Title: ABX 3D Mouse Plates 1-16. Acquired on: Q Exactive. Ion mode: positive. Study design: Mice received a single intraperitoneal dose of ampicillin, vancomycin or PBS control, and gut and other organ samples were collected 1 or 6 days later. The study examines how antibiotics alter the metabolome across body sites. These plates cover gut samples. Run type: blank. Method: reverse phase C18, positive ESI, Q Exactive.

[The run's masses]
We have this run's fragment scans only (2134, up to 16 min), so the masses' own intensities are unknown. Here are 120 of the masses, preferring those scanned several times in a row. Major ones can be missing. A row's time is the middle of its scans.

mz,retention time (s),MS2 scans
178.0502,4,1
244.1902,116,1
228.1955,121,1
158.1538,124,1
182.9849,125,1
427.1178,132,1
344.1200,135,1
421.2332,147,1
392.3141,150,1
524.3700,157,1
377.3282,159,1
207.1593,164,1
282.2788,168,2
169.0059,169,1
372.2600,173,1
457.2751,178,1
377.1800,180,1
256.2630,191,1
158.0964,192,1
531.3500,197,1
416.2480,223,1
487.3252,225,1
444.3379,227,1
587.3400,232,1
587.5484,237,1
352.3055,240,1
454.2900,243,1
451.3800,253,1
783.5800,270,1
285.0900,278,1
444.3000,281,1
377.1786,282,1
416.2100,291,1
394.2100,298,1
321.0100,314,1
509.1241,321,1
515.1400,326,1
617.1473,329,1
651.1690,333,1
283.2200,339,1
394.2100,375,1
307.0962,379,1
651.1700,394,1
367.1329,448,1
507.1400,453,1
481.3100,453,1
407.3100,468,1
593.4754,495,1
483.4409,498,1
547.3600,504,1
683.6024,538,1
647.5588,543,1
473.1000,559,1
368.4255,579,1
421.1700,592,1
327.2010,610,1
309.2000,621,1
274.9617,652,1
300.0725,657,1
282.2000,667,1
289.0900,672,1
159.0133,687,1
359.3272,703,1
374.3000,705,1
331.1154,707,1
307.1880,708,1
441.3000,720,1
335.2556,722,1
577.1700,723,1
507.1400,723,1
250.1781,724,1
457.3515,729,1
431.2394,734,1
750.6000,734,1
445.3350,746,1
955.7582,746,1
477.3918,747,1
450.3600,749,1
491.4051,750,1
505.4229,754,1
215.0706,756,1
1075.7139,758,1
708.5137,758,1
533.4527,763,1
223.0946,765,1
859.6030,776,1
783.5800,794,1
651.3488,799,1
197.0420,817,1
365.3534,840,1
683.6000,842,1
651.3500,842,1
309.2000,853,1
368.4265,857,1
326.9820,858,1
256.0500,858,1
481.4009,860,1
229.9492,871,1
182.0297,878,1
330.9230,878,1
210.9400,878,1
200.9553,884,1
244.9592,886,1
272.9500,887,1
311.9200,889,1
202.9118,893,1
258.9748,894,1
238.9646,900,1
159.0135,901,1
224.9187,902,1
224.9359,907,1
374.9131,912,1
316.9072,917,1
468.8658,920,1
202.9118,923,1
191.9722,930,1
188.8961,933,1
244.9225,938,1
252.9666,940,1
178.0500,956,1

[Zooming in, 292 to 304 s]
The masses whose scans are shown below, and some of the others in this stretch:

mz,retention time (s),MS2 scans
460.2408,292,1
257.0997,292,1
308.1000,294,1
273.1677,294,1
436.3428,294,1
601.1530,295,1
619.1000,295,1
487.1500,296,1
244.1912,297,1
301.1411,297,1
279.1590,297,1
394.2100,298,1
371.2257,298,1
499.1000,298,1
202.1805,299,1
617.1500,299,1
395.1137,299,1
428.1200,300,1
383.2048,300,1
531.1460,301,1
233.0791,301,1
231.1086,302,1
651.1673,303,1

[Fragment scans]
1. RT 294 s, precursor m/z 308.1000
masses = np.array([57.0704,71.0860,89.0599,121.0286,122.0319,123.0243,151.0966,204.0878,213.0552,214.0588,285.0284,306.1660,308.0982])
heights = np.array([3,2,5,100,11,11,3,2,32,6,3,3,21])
Fragments with one fitting formula: 89.0599 C4H9O2+. Tentative formulas, best first: C10H19N3O6P+, score 0.10.

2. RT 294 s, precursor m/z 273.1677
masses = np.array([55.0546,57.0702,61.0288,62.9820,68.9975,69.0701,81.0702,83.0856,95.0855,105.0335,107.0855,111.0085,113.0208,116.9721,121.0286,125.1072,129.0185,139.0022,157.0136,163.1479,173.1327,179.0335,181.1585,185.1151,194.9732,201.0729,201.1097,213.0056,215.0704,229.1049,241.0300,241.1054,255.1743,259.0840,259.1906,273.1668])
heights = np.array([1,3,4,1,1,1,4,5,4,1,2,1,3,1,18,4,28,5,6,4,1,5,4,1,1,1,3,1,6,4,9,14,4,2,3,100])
Fragments with one fitting formula: 163.1479 C12H19+, 125.1072 C7H13N2+, 107.0855 C8H11+, 95.0855 C7H11+, 83.0856 C6H11+, 81.0702 C6H9+, 61.0288 C2H5O2+, 57.0702 C4H9+.

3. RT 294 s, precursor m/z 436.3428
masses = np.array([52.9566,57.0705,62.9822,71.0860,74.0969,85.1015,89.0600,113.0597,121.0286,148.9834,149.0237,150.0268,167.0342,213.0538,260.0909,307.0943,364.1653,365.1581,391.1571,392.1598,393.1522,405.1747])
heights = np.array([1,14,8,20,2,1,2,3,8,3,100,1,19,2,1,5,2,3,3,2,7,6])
The ion is C26H46NO4+. Confidence 1.00. Class: Benzene and substituted derivatives.
Assigned peaks:
- 167.0342 C8H7O4+
- 149.0237 C8H5O3+
- 71.0860 C5H11+
- 57.0705 C4H9+

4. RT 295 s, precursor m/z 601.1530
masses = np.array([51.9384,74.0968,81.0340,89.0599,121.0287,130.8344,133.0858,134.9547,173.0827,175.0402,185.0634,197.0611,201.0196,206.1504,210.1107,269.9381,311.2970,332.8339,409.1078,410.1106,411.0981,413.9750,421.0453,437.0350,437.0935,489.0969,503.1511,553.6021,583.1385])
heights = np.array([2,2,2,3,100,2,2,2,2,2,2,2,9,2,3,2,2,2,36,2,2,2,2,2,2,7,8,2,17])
Tentative formulas, best first: C24H29N2O16+, score 0.16.

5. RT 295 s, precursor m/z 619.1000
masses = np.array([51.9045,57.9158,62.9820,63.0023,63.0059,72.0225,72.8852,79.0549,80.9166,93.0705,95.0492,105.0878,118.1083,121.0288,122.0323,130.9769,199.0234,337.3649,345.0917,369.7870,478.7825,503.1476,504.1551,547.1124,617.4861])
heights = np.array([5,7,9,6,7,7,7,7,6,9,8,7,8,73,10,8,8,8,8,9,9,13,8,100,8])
Fragments with one fitting formula: 93.0705 C7H9+, 79.0549 C6H7+.

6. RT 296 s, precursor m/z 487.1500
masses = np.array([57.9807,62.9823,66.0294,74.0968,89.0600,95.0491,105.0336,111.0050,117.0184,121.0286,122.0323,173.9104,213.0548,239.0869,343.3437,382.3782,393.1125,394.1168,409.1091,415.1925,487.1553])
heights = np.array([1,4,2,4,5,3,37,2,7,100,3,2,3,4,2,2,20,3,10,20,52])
Tentative composition C32H23O5+. Confidence 0.61.
Assigned peaks:
- 487.1553 precursor
- 409.1091 C26H17O5+ (loss of C6H6)
- 393.1125 C26H17O4+ (loss of C6H6O)
- 239.0869 C19H11+
- 117.0184 C4H5O4+
- 105.0336 C7H5O+

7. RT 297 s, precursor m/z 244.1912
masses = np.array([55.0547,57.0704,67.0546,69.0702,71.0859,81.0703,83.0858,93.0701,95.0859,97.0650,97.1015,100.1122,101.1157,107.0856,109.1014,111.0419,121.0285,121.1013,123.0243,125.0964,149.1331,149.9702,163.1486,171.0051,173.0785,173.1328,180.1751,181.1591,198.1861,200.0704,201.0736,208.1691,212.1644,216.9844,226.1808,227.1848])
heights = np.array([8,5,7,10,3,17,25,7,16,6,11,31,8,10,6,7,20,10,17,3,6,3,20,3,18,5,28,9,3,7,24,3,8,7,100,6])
C13H26NO3+; most likely C13H25NO3 as [M+H]+. No structure assigned. Confidence 0.93. Class: Fatty Acyls.
Assigned peaks:
- 226.1808 C13H24NO2+ (loss of H2O)
- 212.1644 C12H22NO2+ (loss of CH4O)
- 181.1591 C12H21O+ (loss of CH5NO2)
- 180.1751 C12H22N+ (loss of CH2O2 + H2O)
- 173.1328 C13H17+
- 163.1486 C12H19+
- 149.1331 C11H17+
- 121.1013 C9H13+
- 109.1014 C8H13+
- 107.0856 C8H11+
- 100.1122 C6H14N+
- 97.1015 C7H13+
- 97.0650 C6H9O+
- 95.0859 C7H11+
- 93.0701 C7H9+
- 83.0858 C6H11+
- 81.0703 C6H9+
- 69.0702 C5H9+
- 67.0546 C5H7+
- 57.0704 C4H9+
- 55.0547 C4H7+
Chance of each structure for C13H25NO3 [M+H]+:
- 13-amino-13-oxotridecanoic acid, NC(=O)CCCCCCCCCCCC(=O)O (in silico), p=0.21
- something else, p=0.79

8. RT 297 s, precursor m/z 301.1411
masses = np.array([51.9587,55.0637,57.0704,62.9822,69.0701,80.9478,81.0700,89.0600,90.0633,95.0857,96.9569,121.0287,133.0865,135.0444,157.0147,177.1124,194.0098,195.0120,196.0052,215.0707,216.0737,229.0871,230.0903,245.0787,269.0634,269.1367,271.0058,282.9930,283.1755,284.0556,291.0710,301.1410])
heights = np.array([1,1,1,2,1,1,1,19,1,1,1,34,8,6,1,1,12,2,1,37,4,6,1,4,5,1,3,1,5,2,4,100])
C16H22NaO4+; most likely C16H22O4 as [M+Na]+. No structure assigned.

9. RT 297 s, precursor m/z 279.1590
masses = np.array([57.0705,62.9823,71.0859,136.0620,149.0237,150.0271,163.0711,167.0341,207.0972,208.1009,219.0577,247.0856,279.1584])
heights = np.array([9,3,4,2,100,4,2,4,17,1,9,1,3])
C16H23O4+; most likely C16H22O4 as [M+H]+. No structure assigned. Confidence 0.97. Class: Benzene and substituted derivatives.
Assigned peaks:
- 279.1584 precursor
- 167.0341 C8H7O4+
- 149.0237 C8H5O3+
- 71.0859 C5H11+
- 57.0705 C4H9+

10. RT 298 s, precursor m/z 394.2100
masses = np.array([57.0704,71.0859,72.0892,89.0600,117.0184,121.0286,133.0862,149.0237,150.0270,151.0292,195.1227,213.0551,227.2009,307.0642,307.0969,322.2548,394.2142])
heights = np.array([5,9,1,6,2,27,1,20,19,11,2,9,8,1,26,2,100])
Fragments with one fitting formula: 89.0600 C4H9O2+, 71.0859 C5H11+, 57.0704 C4H9+. Often a marker: 89.0600 (polyethylene glycol unit); isomers are possible.

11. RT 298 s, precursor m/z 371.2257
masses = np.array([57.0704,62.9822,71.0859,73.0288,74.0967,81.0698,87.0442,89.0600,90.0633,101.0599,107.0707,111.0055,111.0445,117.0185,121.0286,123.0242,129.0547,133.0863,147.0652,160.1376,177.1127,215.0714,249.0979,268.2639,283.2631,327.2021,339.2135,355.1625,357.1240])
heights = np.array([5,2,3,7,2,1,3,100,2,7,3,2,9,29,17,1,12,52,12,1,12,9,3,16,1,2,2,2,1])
Fragments with one fitting formula: 89.0600 C4H9O2+, 73.0288 C3H5O2+, 57.0704 C4H9+. Often a marker: 89.0600 (polyethylene glycol unit); isomers are possible. Tentative formulas, best first: C20H35O4S+, score 0.27.

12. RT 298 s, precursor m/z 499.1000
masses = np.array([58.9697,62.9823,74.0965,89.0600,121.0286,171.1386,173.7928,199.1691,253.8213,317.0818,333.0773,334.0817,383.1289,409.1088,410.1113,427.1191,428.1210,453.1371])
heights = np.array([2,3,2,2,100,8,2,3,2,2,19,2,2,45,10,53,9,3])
C28H19O9+; most likely C28H18O9 as [M+H]+. No structure assigned. Confidence 0.73.
Assigned peaks:
- 427.1191 C26H19O6+ (loss of C2O3)
- 409.1088 C26H17O5+ (loss of C2H2O4)
- 333.0773 C20H13O5+

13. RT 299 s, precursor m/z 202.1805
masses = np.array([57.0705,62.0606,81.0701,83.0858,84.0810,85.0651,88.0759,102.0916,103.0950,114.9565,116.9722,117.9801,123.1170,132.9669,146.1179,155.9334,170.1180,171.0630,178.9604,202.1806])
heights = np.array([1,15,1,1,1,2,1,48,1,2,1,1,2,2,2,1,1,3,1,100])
[M+H]+ of 4-Hydroxy-1-(2-hydroxyethyl)-2,2,6,6-tetramethylpiperidine (C11H23NO2); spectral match. C1(O)CC(C)(C)N(CCO)C(C)(C)C1.
Assigned peaks:
- 202.1806 precursor
- 146.1179 C7H16NO2+ (loss of C4H8)
- 123.1170 C9H15+
- 102.0916 C5H12NO+
- 88.0759 C4H10NO+
- 85.0651 C5H9O+
- 84.0810 C5H10N+ tetrahydropyridinium (piperidine type)
- 83.0858 C6H11+
- 81.0701 C6H9+
- 62.0606 C2H8NO+

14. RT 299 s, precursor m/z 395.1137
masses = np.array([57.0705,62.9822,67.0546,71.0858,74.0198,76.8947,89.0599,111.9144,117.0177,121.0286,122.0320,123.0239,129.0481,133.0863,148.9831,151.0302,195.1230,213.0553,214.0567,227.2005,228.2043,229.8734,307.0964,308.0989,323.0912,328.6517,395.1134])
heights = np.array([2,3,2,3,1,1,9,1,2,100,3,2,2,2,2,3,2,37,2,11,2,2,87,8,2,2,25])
Fragments with one fitting formula: 89.0599 C4H9O2+.

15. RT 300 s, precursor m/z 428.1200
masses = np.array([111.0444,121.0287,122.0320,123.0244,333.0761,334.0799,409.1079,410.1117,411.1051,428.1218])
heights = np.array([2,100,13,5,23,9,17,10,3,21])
Tentative formulas, best first: C17H23N3O8P+, score 0.17.

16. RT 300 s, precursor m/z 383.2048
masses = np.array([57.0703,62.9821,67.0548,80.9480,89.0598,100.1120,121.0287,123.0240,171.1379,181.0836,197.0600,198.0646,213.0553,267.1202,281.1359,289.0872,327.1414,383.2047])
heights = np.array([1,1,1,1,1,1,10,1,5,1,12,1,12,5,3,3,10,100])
The ion is C18H32NaO7+. Confidence 0.98. Class: Carboxylic acids and derivatives.
Assigned peaks:
- 383.2047 precursor
- 327.1414 C14H24NaO7+ (loss of C4H8)
- 281.1359 C13H22NaO5+
- 267.1202 C12H20NaO5+
- 181.0836 C8H14NaO3+
- 171.1379 C10H19O2+
- 89.0598 C4H9O2+
- 67.0548 C5H7+
- 57.0703 C4H9+

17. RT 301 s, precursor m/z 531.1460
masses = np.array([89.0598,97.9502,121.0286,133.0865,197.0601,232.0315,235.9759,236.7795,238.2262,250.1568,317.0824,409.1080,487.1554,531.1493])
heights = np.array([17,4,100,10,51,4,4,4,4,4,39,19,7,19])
Fragments with one fitting formula: 133.0865 C6H13O3+, 89.0598 C4H9O2+. Often a marker: 89.0598 (polyethylene glycol unit); isomers are possible. Tentative formulas, best first: C21H27N2O14+, score 0.15.

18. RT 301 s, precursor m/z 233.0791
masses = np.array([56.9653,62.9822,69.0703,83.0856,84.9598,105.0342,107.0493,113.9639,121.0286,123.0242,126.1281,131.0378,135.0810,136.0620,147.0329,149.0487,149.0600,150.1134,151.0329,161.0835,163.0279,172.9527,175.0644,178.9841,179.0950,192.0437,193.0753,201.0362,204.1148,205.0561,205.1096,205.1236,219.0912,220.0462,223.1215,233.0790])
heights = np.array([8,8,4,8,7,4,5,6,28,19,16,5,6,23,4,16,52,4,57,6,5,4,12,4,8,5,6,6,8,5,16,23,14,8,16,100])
Fragments with one fitting formula: 135.0810 C9H11O+, 83.0856 C6H11+, 69.0703 C5H9+.

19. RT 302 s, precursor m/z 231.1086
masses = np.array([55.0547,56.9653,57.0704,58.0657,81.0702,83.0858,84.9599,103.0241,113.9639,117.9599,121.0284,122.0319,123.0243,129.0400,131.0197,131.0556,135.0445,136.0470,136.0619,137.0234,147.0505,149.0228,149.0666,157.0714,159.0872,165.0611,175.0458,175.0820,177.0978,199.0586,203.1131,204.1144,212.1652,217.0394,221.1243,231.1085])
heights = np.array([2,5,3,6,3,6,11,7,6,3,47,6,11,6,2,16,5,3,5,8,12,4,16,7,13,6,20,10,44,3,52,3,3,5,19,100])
Losses from the precursor: CO to 203.1131, C4H8 to 175.0458. Fragments with one fitting formula: 58.0657 C3H8N+.

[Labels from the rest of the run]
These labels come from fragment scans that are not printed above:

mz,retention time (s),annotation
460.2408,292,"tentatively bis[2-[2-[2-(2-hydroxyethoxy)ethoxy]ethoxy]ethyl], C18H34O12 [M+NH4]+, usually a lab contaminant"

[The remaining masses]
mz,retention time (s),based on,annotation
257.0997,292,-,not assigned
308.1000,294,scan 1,not assigned
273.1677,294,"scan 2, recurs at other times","not assigned (perhaps background, or a peak's tail)"
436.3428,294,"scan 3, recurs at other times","C26H46NO4+ (perhaps background, or a peak's tail)"
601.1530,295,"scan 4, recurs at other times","not assigned (perhaps background, or a peak's tail)"
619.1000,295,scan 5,not assigned
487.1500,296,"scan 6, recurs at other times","tentatively C32H23O5+ (perhaps background, or a peak's tail)"
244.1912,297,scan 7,probably C13H25NO3 [M+H]+
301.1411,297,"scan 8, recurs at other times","probably C16H22O4 [M+Na]+ (perhaps background, or a peak's tail)"
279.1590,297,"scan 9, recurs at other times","probably C16H22O4 [M+H]+ (perhaps background, or a peak's tail)"
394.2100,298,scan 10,not assigned
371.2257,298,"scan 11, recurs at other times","not assigned (perhaps background, or a peak's tail)"
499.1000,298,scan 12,probably C28H18O9 [M+H]+
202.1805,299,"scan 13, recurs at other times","putatively 4-Hydroxy-1-(2-hydroxyethyl)-2,2,6,6-tetramethylpiperidine, C11H23NO2 [M+H]+, usually a lab contaminant (perhaps background, or a peak's tail)"
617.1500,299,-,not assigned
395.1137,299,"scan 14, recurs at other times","not assigned (perhaps background, or a peak's tail)"
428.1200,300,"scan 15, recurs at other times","not assigned (perhaps background, or a peak's tail)"
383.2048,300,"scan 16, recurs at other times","C18H32NaO7+ (perhaps background, or a peak's tail)"
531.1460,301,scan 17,not assigned
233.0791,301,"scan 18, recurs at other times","not assigned (perhaps background, or a peak's tail)"
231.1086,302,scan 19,not assigned
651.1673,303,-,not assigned